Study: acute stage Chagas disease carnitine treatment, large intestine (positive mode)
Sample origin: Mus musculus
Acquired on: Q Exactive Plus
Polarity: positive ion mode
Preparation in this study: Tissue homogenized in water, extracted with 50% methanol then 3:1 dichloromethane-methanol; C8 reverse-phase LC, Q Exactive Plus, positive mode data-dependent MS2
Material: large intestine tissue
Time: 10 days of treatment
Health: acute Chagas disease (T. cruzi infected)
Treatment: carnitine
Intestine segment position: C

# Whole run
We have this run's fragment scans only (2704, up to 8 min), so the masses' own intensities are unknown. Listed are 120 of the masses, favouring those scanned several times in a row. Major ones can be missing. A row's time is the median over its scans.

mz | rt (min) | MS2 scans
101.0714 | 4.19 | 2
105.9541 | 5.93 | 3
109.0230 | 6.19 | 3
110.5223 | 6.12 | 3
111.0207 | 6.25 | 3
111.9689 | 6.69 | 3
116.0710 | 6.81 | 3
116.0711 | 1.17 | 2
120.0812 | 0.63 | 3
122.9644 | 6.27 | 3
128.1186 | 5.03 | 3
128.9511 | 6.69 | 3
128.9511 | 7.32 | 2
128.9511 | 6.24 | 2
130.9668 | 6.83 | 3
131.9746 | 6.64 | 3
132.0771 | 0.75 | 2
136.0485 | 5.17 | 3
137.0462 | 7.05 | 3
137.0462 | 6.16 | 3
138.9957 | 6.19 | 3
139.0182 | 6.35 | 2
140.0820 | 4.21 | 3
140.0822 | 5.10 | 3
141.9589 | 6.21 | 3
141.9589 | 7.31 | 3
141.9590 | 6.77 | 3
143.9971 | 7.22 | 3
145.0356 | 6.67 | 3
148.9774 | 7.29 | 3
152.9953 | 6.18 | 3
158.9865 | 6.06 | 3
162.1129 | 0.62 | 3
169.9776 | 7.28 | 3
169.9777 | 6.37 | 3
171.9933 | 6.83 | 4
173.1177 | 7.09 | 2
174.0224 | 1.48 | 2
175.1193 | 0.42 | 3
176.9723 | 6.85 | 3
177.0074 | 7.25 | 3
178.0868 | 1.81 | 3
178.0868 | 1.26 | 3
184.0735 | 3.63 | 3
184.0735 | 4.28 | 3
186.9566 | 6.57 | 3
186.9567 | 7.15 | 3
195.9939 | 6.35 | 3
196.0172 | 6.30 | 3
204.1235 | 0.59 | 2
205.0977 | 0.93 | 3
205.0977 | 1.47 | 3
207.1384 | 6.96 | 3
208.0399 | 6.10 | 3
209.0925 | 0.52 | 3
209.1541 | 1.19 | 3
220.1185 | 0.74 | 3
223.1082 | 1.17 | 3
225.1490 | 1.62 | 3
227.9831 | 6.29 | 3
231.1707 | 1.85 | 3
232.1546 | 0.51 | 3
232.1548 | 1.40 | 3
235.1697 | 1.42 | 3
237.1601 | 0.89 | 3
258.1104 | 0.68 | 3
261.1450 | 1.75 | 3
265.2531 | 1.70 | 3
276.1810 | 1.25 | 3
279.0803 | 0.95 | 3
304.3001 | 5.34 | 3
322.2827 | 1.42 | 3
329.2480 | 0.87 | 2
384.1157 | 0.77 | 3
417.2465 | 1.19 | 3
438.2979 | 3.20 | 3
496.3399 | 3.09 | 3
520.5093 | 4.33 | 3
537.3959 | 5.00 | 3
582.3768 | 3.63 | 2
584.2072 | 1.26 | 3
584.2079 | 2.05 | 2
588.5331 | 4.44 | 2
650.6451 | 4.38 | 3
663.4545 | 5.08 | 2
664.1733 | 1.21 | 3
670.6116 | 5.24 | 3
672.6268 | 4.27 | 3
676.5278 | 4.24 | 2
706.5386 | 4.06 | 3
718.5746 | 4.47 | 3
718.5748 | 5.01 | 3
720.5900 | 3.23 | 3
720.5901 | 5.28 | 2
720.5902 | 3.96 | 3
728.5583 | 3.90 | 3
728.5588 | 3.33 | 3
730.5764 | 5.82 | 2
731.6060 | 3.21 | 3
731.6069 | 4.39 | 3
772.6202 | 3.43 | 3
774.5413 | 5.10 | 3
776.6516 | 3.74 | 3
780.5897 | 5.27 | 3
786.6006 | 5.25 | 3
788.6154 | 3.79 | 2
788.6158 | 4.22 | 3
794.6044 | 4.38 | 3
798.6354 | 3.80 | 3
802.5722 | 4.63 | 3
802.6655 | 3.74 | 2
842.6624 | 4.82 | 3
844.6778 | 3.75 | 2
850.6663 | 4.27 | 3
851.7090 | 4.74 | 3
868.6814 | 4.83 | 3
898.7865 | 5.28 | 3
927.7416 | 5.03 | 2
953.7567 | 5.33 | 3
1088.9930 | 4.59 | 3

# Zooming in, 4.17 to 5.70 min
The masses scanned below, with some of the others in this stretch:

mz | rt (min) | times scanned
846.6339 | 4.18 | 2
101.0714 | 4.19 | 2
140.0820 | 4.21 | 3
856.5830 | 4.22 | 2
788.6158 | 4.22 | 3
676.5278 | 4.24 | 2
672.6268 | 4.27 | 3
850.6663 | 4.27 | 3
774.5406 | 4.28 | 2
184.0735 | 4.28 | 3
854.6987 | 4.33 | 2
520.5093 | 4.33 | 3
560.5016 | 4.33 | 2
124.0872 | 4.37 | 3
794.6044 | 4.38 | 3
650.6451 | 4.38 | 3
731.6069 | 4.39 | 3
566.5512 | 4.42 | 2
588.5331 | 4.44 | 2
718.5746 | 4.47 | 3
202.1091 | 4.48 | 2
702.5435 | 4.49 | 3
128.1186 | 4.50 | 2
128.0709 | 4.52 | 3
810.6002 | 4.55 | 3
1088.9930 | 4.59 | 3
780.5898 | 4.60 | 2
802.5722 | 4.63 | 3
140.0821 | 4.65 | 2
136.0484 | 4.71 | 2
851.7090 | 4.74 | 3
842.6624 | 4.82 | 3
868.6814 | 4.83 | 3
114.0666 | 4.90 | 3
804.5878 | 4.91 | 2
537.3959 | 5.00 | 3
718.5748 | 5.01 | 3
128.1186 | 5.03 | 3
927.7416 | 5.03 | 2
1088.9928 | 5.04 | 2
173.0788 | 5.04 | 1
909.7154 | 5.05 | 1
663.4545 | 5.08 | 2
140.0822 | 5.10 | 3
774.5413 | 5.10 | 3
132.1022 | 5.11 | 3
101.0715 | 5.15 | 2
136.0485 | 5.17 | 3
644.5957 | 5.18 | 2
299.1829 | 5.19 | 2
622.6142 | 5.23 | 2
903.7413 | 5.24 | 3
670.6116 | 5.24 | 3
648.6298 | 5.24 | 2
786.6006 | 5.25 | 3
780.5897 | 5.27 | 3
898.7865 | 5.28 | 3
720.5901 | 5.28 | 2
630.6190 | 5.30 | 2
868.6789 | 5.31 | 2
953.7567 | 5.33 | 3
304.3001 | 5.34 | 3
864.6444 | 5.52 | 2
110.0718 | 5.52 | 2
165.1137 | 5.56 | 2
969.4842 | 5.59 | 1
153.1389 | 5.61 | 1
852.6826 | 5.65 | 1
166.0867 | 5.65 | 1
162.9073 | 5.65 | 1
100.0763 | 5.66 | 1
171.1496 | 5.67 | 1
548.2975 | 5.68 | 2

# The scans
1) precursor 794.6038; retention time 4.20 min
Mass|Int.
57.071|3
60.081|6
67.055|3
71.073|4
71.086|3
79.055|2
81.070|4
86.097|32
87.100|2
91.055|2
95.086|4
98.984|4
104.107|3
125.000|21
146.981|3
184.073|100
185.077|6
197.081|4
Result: [M+H]+ of PC O-38:5, C46H84NO7P.
Assigned peaks:
- m/z 184.073 C5H15NO4P+
- m/z 125.000 C2H6O4P+
- m/z 86.097 C5H12N+
- m/z 60.081 C3H10N+

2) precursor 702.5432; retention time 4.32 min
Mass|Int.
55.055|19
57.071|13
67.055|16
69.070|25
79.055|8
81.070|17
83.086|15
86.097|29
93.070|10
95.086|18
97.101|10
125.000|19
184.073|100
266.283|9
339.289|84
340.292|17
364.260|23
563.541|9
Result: Composition C39H77NO7P+; not identified further.
Assigned peaks:
- m/z 563.541 C37H71O3+ loss of C2H6NO4P
- m/z 364.260 C18H39NO4P+
- m/z 339.289 C21H39O3+
- m/z 184.073 C5H15NO4P+
- m/z 125.000 C2H6O4P+
- m/z 97.101 C7H13+
- m/z 95.086 C7H11+
- m/z 93.070 C7H9+
- m/z 86.097 C5H12N+
- m/z 83.086 C6H11+
- m/z 81.070 C6H9+
- m/z 79.055 C6H7+
- m/z 69.070 C5H9+
- m/z 67.055 C5H7+
- m/z 57.071 C4H9+
- m/z 55.055 C4H7+

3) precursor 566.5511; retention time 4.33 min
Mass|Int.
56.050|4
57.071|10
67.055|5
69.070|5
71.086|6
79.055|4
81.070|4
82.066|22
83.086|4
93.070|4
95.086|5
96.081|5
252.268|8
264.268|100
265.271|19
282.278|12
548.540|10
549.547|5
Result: Lipid: Cer 18:1;O2/18:0 (C36H71NO3, [M+H]+). Double-bond positions are not determined.
Assigned peaks:
- m/z 548.540 C36H70NO2+ loss of H2O
- m/z 252.268 C17H34N+
- m/z 96.081 C6H10N+
- m/z 95.086 C7H11+
- m/z 93.070 C7H9+
- m/z 83.086 C6H11+
- m/z 82.066 C5H8N+
- m/z 81.070 C6H9+
- m/z 79.055 C6H7+
- m/z 71.086 C5H11+
- m/z 69.070 C5H9+
- m/z 67.055 C5H7+
- m/z 57.071 C4H9+
- m/z 56.050 C3H6N+

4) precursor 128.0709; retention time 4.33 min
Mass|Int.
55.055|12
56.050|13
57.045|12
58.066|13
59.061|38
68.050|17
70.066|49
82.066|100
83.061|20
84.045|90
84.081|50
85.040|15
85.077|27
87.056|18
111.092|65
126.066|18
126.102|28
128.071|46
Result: Composition C6H10NO2+; not identified further.
Assigned peaks:
- m/z 128.071 C6H10NO2+ precursor
- m/z 84.081 C5H10N+ loss of CO2
- m/z 84.045 C4H6NO+ loss of C2H4O
- m/z 82.066 C5H8N+ loss of CH2O2
- m/z 70.066 C4H8N+ loss of C2H2O2
- m/z 68.050 C4H6N+ loss of C2H4O2
- m/z 58.066 C3H8N+ loss of C3H2O2
- m/z 56.050 C3H6N+ loss of C3H4O2
- m/z 55.055 C4H7+ loss of C2H3NO2

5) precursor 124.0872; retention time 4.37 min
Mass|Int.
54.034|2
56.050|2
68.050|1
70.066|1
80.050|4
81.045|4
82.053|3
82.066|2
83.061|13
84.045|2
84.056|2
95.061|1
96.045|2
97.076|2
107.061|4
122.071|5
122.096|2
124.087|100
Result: Composition C6H10N3+; not identified further.
Assigned peaks:
- m/z 124.087 C6H10N3+ precursor
- m/z 107.061 C6H7N2+ loss of NH3
- m/z 97.076 C5H9N2+ loss of HCN
- m/z 95.061 C5H7N2+ loss of CH3N
- m/z 84.056 C3H6N3+ loss of C3H4
- m/z 83.061 C4H7N2+ loss of C2H3N
- m/z 82.066 C5H8N+ loss of CH2N2
- m/z 81.045 C4H5N2+ loss of C2H5N
- m/z 80.050 C5H6N+ loss of CH4N2
- m/z 70.066 C4H8N+ loss of C2H2N2
- m/z 68.050 C4H6N+ loss of C2H4N2
- m/z 56.050 C3H6N+ loss of C3H4N2
- m/z 54.034 C3H4N+ loss of C3H6N2

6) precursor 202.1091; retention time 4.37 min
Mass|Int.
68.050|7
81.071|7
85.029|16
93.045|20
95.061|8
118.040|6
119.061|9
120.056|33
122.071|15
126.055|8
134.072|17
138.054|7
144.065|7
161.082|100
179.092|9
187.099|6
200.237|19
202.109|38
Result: Composition C10H12N5+; not identified further.
Assigned peaks:
- m/z 202.109 C10H12N5+ precursor
- m/z 161.082 C8H9N4+ loss of C2H3N
- m/z 134.072 C7H8N3+ loss of C3H4N2
- m/z 122.071 C6H8N3+ loss of C4H4N2
- m/z 120.056 C6H6N3+ loss of C4H6N2
- m/z 119.061 C7H7N2+ loss of C3H5N3
- m/z 118.040 C6H4N3+ loss of C4H8N2
- m/z 95.061 C5H7N2+ loss of C5H5N3
- m/z 93.045 C5H5N2+ loss of C5H7N3
- m/z 81.071 C6H9+ loss of C4H3N5
- m/z 68.050 C4H6N+ loss of C6H6N4

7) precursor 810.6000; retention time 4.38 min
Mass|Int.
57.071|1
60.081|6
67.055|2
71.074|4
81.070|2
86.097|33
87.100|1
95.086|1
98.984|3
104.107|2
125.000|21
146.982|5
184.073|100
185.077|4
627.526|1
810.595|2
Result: C46H85NO8P+; most likely C46H84NO8P as [M+H]+. No structure assigned.
Assigned peaks:
- m/z 810.595 C46H85NO8P+ precursor
- m/z 184.073 C5H15NO4P+
- m/z 125.000 C2H6O4P+
- m/z 86.097 C5H12N+
- m/z 60.081 C3H10N+

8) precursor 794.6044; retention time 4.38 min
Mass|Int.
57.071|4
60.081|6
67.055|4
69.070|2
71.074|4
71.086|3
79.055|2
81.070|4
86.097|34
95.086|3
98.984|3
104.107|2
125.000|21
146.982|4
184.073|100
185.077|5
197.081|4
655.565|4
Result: [M+H]+ of PC O-38:5, C46H84NO7P.
Assigned peaks:
- m/z 184.073 C5H15NO4P+
- m/z 125.000 C2H6O4P+
- m/z 86.097 C5H12N+
- m/z 60.081 C3H10N+
- m/z 57.071 C4H9+

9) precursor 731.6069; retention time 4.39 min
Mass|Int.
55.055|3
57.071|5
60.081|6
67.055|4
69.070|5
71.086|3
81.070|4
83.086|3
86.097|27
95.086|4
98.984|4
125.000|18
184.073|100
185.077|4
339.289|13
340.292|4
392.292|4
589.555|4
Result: [M+H]+ of SM 36:1;O2, C41H83N2O6P (rule-based lipid annotation). Only the total of carbons and double bonds is known.
Assigned peaks:
- m/z 339.289 C21H39O3+
- m/z 184.073 C5H15NO4P+
- m/z 125.000 C2H6O4P+
- m/z 86.097 C5H12N+
- m/z 69.070 C5H9+
- m/z 60.081 C3H10N+
- m/z 57.071 C4H9+

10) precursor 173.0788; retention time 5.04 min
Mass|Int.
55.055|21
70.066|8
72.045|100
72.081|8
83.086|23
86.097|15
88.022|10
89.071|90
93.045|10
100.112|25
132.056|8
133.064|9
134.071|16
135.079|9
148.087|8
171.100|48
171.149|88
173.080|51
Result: Fragments with one fitting formula: 134.071 C7H8N3+, 93.045 C5H5N2+, 70.066 C4H8N+. No formula scored well. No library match.

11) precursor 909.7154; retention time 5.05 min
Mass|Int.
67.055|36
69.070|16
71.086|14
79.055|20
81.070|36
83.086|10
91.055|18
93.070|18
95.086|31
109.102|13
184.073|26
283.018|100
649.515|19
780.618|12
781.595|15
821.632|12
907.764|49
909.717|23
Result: Fragments with one fitting formula: 109.102 C8H13+, 95.086 C7H11+, 93.070 C7H9+, 91.055 C7H7+, 83.086 C6H11+, 81.070 C6H9+, 79.055 C6H7+, 71.086 C5H11+, 69.070 C5H9+, 67.055 C5H7+. Possible markers: 91.055 (benzyl or tropylium). No formula scored well. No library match.

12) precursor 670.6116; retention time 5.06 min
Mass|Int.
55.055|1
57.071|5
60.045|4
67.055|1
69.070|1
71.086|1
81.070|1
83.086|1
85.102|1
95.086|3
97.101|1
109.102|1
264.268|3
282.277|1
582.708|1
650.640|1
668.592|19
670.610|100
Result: Best ion formula, uncertain: C42H81NNaO3+.

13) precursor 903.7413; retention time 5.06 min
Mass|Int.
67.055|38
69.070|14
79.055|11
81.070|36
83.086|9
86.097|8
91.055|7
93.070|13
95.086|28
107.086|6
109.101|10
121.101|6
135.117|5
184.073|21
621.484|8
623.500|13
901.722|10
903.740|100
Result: Fragments with one fitting formula: 135.117 C10H15+, 121.101 C9H13+, 109.101 C8H13+, 107.086 C8H11+, 95.086 C7H11+, 93.070 C7H9+, 91.055 C7H7+, 86.097 C5H12N+, 83.086 C6H11+, 81.070 C6H9+, 79.055 C6H7+, 69.070 C5H9+, 67.055 C5H7+. Possible markers: 91.055 (benzyl or tropylium). No formula scored well. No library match.

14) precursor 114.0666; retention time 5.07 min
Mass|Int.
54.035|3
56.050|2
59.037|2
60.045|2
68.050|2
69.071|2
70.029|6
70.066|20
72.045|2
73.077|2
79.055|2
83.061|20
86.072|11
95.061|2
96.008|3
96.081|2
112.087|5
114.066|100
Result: Composition C4H8N3O+; not identified further.

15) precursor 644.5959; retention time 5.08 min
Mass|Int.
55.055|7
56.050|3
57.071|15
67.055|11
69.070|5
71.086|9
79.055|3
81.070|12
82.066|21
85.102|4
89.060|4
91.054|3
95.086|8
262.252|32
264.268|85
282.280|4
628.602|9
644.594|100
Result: A weak lead: Cer 40:1;O2, C40H79NO3, [M+Na]+.
Assigned peaks:
- m/z 644.594 C40H79NNaO3+ precursor
- m/z 282.280 C18H36NO+
- m/z 262.252 C16H33NNa+
- m/z 95.086 C7H11+
- m/z 85.102 C6H13+
- m/z 82.066 C5H8N+
- m/z 81.070 C6H9+
- m/z 71.086 C5H11+
- m/z 69.070 C5H9+
- m/z 67.055 C5H7+
- m/z 57.071 C4H9+
- m/z 55.055 C4H7+

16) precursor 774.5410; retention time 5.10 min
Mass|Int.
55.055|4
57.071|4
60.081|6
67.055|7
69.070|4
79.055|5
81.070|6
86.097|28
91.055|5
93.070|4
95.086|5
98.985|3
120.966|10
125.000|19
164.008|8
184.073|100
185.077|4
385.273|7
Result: Best ion formula, uncertain: C45H77NO7P+. This scan alone may not settle the call.
Assigned peaks:
- m/z 184.073 C5H15NO4P+
- m/z 125.000 C2H6O4P+
- m/z 95.086 C7H11+
- m/z 91.055 C7H7+
- m/z 86.097 C5H12N+
- m/z 81.070 C6H9+
- m/z 79.055 C6H7+
- m/z 67.055 C5H7+
- m/z 60.081 C3H10N+

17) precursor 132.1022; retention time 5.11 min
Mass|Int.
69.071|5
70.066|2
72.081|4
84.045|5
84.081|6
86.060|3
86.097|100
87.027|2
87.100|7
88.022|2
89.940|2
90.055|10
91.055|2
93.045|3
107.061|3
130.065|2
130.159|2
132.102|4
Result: Tentatively Leucine, CC(C)CC(N)C(=O)O or a related isomer (C6H13NO2, [M+H]+).
Assigned peaks:
- m/z 132.102 C6H14NO2+ precursor
- m/z 90.055 C3H8NO2+ loss of C3H6
- m/z 86.097 C5H12N+ loss of CH2O2
- m/z 84.081 C5H10N+ loss of CH4O2
- m/z 84.045 C4H6NO+
- m/z 69.071 C5H9+ loss of CH5NO2

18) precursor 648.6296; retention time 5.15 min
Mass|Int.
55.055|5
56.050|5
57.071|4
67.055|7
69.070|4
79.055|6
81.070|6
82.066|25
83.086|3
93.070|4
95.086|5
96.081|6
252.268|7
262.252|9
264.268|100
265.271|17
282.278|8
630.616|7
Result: The fragments point to ceramide: Cer 18:1;O2/24:1, C42H81NO3, [M+H]+. Double-bond positions are not determined.
Assigned peaks:
- m/z 252.268 C17H34N+
- m/z 96.081 C6H10N+
- m/z 95.086 C7H11+
- m/z 82.066 C5H8N+
- m/z 81.070 C6H9+
- m/z 79.055 C6H7+
- m/z 69.070 C5H9+
- m/z 67.055 C5H7+
- m/z 57.071 C4H9+
- m/z 56.050 C3H6N+
- m/z 55.055 C4H7+

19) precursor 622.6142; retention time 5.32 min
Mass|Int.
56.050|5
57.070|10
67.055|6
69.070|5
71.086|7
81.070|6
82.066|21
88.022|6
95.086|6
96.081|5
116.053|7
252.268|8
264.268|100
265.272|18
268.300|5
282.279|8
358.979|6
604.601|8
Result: This mass peaks at the same time as that of scan 15, and together they fit one molecule, C40H79NO3, as [M+Na]+ there and [M+H]+ here. The fragments point to ceramide: Cer 18:1;O2/22:0, C40H79NO3, [M+H]+. Double-bond positions are not determined.
Assigned peaks:
- m/z 282.279 C18H36NO+
- m/z 268.300 C18H38N+
- m/z 264.268 C18H34N+
- m/z 96.081 C6H10N+
- m/z 95.086 C7H11+
- m/z 82.066 C5H8N+
- m/z 81.070 C6H9+
- m/z 71.086 C5H11+
- m/z 69.070 C5H9+
- m/z 67.055 C5H7+
- m/z 57.070 C4H9+
- m/z 56.050 C3H6N+

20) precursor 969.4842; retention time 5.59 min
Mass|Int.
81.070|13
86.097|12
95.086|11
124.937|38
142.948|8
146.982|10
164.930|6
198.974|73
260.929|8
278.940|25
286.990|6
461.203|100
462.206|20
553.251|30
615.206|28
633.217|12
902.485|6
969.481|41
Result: Fragments with one fitting formula: 95.086 C7H11+, 86.097 C5H12N+, 81.070 C6H9+. No formula scored well. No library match.

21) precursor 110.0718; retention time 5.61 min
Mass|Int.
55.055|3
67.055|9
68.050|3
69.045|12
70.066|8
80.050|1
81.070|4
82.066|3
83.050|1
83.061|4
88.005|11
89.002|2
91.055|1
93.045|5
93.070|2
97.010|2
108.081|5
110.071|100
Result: Composition C5H8N3+; not identified further.

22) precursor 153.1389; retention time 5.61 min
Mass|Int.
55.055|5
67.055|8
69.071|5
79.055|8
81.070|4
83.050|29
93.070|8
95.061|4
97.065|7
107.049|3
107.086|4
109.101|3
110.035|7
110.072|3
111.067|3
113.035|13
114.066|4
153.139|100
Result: Best ion formula, uncertain: C9H17N2+.

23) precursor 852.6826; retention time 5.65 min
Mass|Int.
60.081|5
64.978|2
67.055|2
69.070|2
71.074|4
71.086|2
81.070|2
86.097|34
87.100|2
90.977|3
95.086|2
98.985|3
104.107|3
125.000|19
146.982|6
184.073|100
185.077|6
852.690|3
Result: A weak lead: PC O-42:4, C50H94NO7P, [M+H]+.
Assigned peaks:
- m/z 852.690 C50H95NO7P+ precursor
- m/z 184.073 C5H15NO4P+
- m/z 125.000 C2H6O4P+
- m/z 86.097 C5H12N+
- m/z 60.081 C3H10N+

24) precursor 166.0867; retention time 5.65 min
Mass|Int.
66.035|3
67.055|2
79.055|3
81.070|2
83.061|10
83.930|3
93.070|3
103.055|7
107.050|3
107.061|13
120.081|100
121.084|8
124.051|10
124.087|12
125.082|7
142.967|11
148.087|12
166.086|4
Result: [M+H]+ of C9H11NO2, probably Phenylalanine, NC(Cc1ccccc1)C(=O)O. Class: Carboxylic acids and derivatives.
Assigned peaks:
- m/z 166.086 C9H12NO2+ precursor
- m/z 120.081 C8H10N+ phenylalanine immonium
- m/z 103.055 C8H7+ loss of CH5NO2
Possible structures for C9H11NO2 [M+H]+ (probability):
- Phenylalanine, NC(Cc1ccccc1)C(=O)O (0.87)
- other (0.13)

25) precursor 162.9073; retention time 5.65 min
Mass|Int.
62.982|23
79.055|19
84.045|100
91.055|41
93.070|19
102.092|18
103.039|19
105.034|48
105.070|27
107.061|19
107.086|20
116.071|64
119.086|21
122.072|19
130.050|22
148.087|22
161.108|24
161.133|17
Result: No formula scored well. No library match.

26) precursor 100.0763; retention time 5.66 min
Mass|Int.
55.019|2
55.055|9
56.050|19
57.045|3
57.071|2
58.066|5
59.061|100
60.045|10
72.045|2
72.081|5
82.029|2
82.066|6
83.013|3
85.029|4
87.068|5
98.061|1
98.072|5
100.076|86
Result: Composition C5H10NO+; not identified further.

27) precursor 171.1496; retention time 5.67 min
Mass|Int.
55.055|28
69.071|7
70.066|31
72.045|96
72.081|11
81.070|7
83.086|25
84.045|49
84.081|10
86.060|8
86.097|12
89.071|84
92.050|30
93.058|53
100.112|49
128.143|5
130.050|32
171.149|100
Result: C9H19N2O+; most likely C9H18N2O as [M+H]+. No structure assigned.
Assigned peaks:
- m/z 171.149 C9H19N2O+ precursor
- m/z 128.143 C8H18N+ loss of HNCO
- m/z 100.112 C6H14N+ loss of C3H5NO
- m/z 93.058 C6H7N+•
- m/z 92.050 C6H6N+
- m/z 89.071 C3H9N2O+ loss of C6H10
- m/z 86.097 C5H12N+ loss of C4H7NO
- m/z 86.060 C4H8NO+ loss of C5H11N
- m/z 84.081 C5H10N+ loss of C4H9NO
- m/z 84.045 C4H6NO+ loss of C5H13N
- m/z 83.086 C6H11+ loss of C3H8N2O
- m/z 81.070 C6H9+ loss of C3H10N2O
- m/z 72.081 C4H10N+ loss of C5H9NO
- m/z 72.045 C3H6NO+ loss of C6H13N
- m/z 70.066 C4H8N+ loss of C5H11NO
- m/z 69.071 C5H9+ loss of C4H10N2O
- m/z 55.055 C4H7+ loss of C5H12N2O
Possible structures for C9H18N2O [M+H]+ (probability):
- 3-Cyclohexyl-1,1-dimethylurea, CN(C)C(=O)NC1CCCCC1 (0.31)
- other (0.69)

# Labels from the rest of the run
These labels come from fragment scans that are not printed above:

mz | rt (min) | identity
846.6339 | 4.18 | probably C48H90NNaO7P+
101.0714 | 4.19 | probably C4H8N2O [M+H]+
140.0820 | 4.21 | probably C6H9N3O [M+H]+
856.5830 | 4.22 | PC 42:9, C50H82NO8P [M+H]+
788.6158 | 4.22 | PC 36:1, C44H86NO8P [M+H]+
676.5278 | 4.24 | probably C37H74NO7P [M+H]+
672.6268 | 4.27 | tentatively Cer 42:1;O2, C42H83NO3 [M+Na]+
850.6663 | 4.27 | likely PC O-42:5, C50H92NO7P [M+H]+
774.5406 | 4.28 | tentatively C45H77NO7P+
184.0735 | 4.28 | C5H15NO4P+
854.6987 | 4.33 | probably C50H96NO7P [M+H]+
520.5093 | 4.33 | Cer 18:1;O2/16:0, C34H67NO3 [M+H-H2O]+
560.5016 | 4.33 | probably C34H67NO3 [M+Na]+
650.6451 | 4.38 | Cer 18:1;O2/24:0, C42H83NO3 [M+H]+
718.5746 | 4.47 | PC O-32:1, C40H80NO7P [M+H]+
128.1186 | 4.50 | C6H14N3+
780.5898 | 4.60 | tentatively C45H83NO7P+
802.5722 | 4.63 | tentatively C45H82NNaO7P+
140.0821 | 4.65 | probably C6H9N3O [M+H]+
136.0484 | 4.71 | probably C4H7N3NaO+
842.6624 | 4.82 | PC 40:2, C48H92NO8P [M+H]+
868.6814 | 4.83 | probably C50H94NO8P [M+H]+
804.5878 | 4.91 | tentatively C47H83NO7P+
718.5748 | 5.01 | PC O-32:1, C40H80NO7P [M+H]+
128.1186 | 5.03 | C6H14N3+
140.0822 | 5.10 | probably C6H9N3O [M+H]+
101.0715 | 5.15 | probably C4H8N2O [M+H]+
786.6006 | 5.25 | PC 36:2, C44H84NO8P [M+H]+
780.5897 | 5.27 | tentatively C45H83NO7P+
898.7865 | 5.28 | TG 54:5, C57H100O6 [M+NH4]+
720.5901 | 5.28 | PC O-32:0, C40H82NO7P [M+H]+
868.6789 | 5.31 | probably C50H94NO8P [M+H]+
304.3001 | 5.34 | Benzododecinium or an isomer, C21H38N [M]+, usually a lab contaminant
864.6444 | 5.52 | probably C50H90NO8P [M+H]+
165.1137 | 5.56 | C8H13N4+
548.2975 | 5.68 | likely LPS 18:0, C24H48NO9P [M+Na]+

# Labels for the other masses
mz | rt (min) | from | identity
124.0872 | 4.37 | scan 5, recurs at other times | C6H10N3+ (perhaps background, or a peak's tail)
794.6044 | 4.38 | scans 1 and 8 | PC O-38:5, C46H84NO7P [M+H]+
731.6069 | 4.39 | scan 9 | SM 36:1;O2, C41H83N2O6P [M+H]+
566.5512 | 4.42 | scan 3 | Cer 18:1;O2/18:0, C36H71NO3 [M+H]+
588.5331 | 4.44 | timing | probably [M+Na]+ of the molecule that gives 566.5512 (Cer 18:1;O2/18:0)
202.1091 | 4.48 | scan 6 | C10H12N5+
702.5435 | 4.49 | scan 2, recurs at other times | C39H77NO7P+ (perhaps background, or a peak's tail)
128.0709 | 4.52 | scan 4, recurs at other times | C6H10NO2+ (perhaps background, or a peak's tail)
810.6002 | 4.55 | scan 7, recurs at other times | probably C46H84NO8P [M+H]+ (perhaps background, or a peak's tail)
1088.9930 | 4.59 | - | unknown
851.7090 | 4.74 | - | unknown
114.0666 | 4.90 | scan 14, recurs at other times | probably C4H8N3O+ (perhaps background, or a peak's tail)
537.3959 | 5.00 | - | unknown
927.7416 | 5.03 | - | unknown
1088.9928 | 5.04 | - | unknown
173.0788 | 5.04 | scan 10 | unknown
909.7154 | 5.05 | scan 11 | unknown
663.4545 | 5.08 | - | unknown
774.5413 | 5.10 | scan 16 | tentatively C45H77NO7P+
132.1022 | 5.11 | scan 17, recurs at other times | tentatively Leucine or an isomer, C6H13NO2 [M+H]+ (perhaps background, or a peak's tail)
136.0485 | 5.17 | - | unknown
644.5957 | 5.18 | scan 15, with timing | probably [M+Na]+ of the molecule that gives 622.6142 (Cer 18:1;O2/22:0)
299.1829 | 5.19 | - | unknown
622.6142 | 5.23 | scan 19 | Cer 18:1;O2/22:0, C40H79NO3 [M+H]+
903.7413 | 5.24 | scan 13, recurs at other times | unknown (perhaps background, or a peak's tail)
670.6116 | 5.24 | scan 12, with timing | probably [M+Na]+ of the molecule that gives 648.6298 (Cer 18:1;O2/24:1)
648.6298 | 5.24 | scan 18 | Cer 18:1;O2/24:1, C42H81NO3 [M+H]+
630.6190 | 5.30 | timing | probably [M+H-H2O]+ of the molecule that gives 648.6298 (Cer 18:1;O2/24:1)
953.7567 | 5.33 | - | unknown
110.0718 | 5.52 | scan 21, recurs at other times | probably C5H8N3+ (perhaps background, or a peak's tail)
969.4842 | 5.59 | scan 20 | unknown
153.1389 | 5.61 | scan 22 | tentatively C9H17N2+
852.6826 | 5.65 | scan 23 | tentatively PC O-42:4, C50H94NO7P [M+H]+
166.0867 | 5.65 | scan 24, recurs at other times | likely Phenylalanine, C9H11NO2 [M+H]+ (perhaps background, or a peak's tail)
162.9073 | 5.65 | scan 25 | unknown
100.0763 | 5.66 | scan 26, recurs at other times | probably C5H10NO+ (perhaps background, or a peak's tail)
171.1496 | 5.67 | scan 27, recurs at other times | probably C9H18N2O [M+H]+ (perhaps background, or a peak's tail)

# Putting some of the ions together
- At 4.42 min, 2 masses probably come from one molecule, Cer 18:1;O2/18:0 (C36H71NO3): 566.5512 [M+H]+ and 588.5331 [M+Na]+.
- At 5.23 min, 2 masses probably come from one molecule, Cer 18:1;O2/22:0 (C40H79NO3): 622.6142 [M+H]+ and 644.5957 [M+Na]+.
- At 5.24 min, 3 masses probably come from one molecule, Cer 18:1;O2/24:1 (C42H81NO3): 648.6298 [M+H]+, 670.6116 [M+Na]+ and 630.6190 [M+H-H2O]+.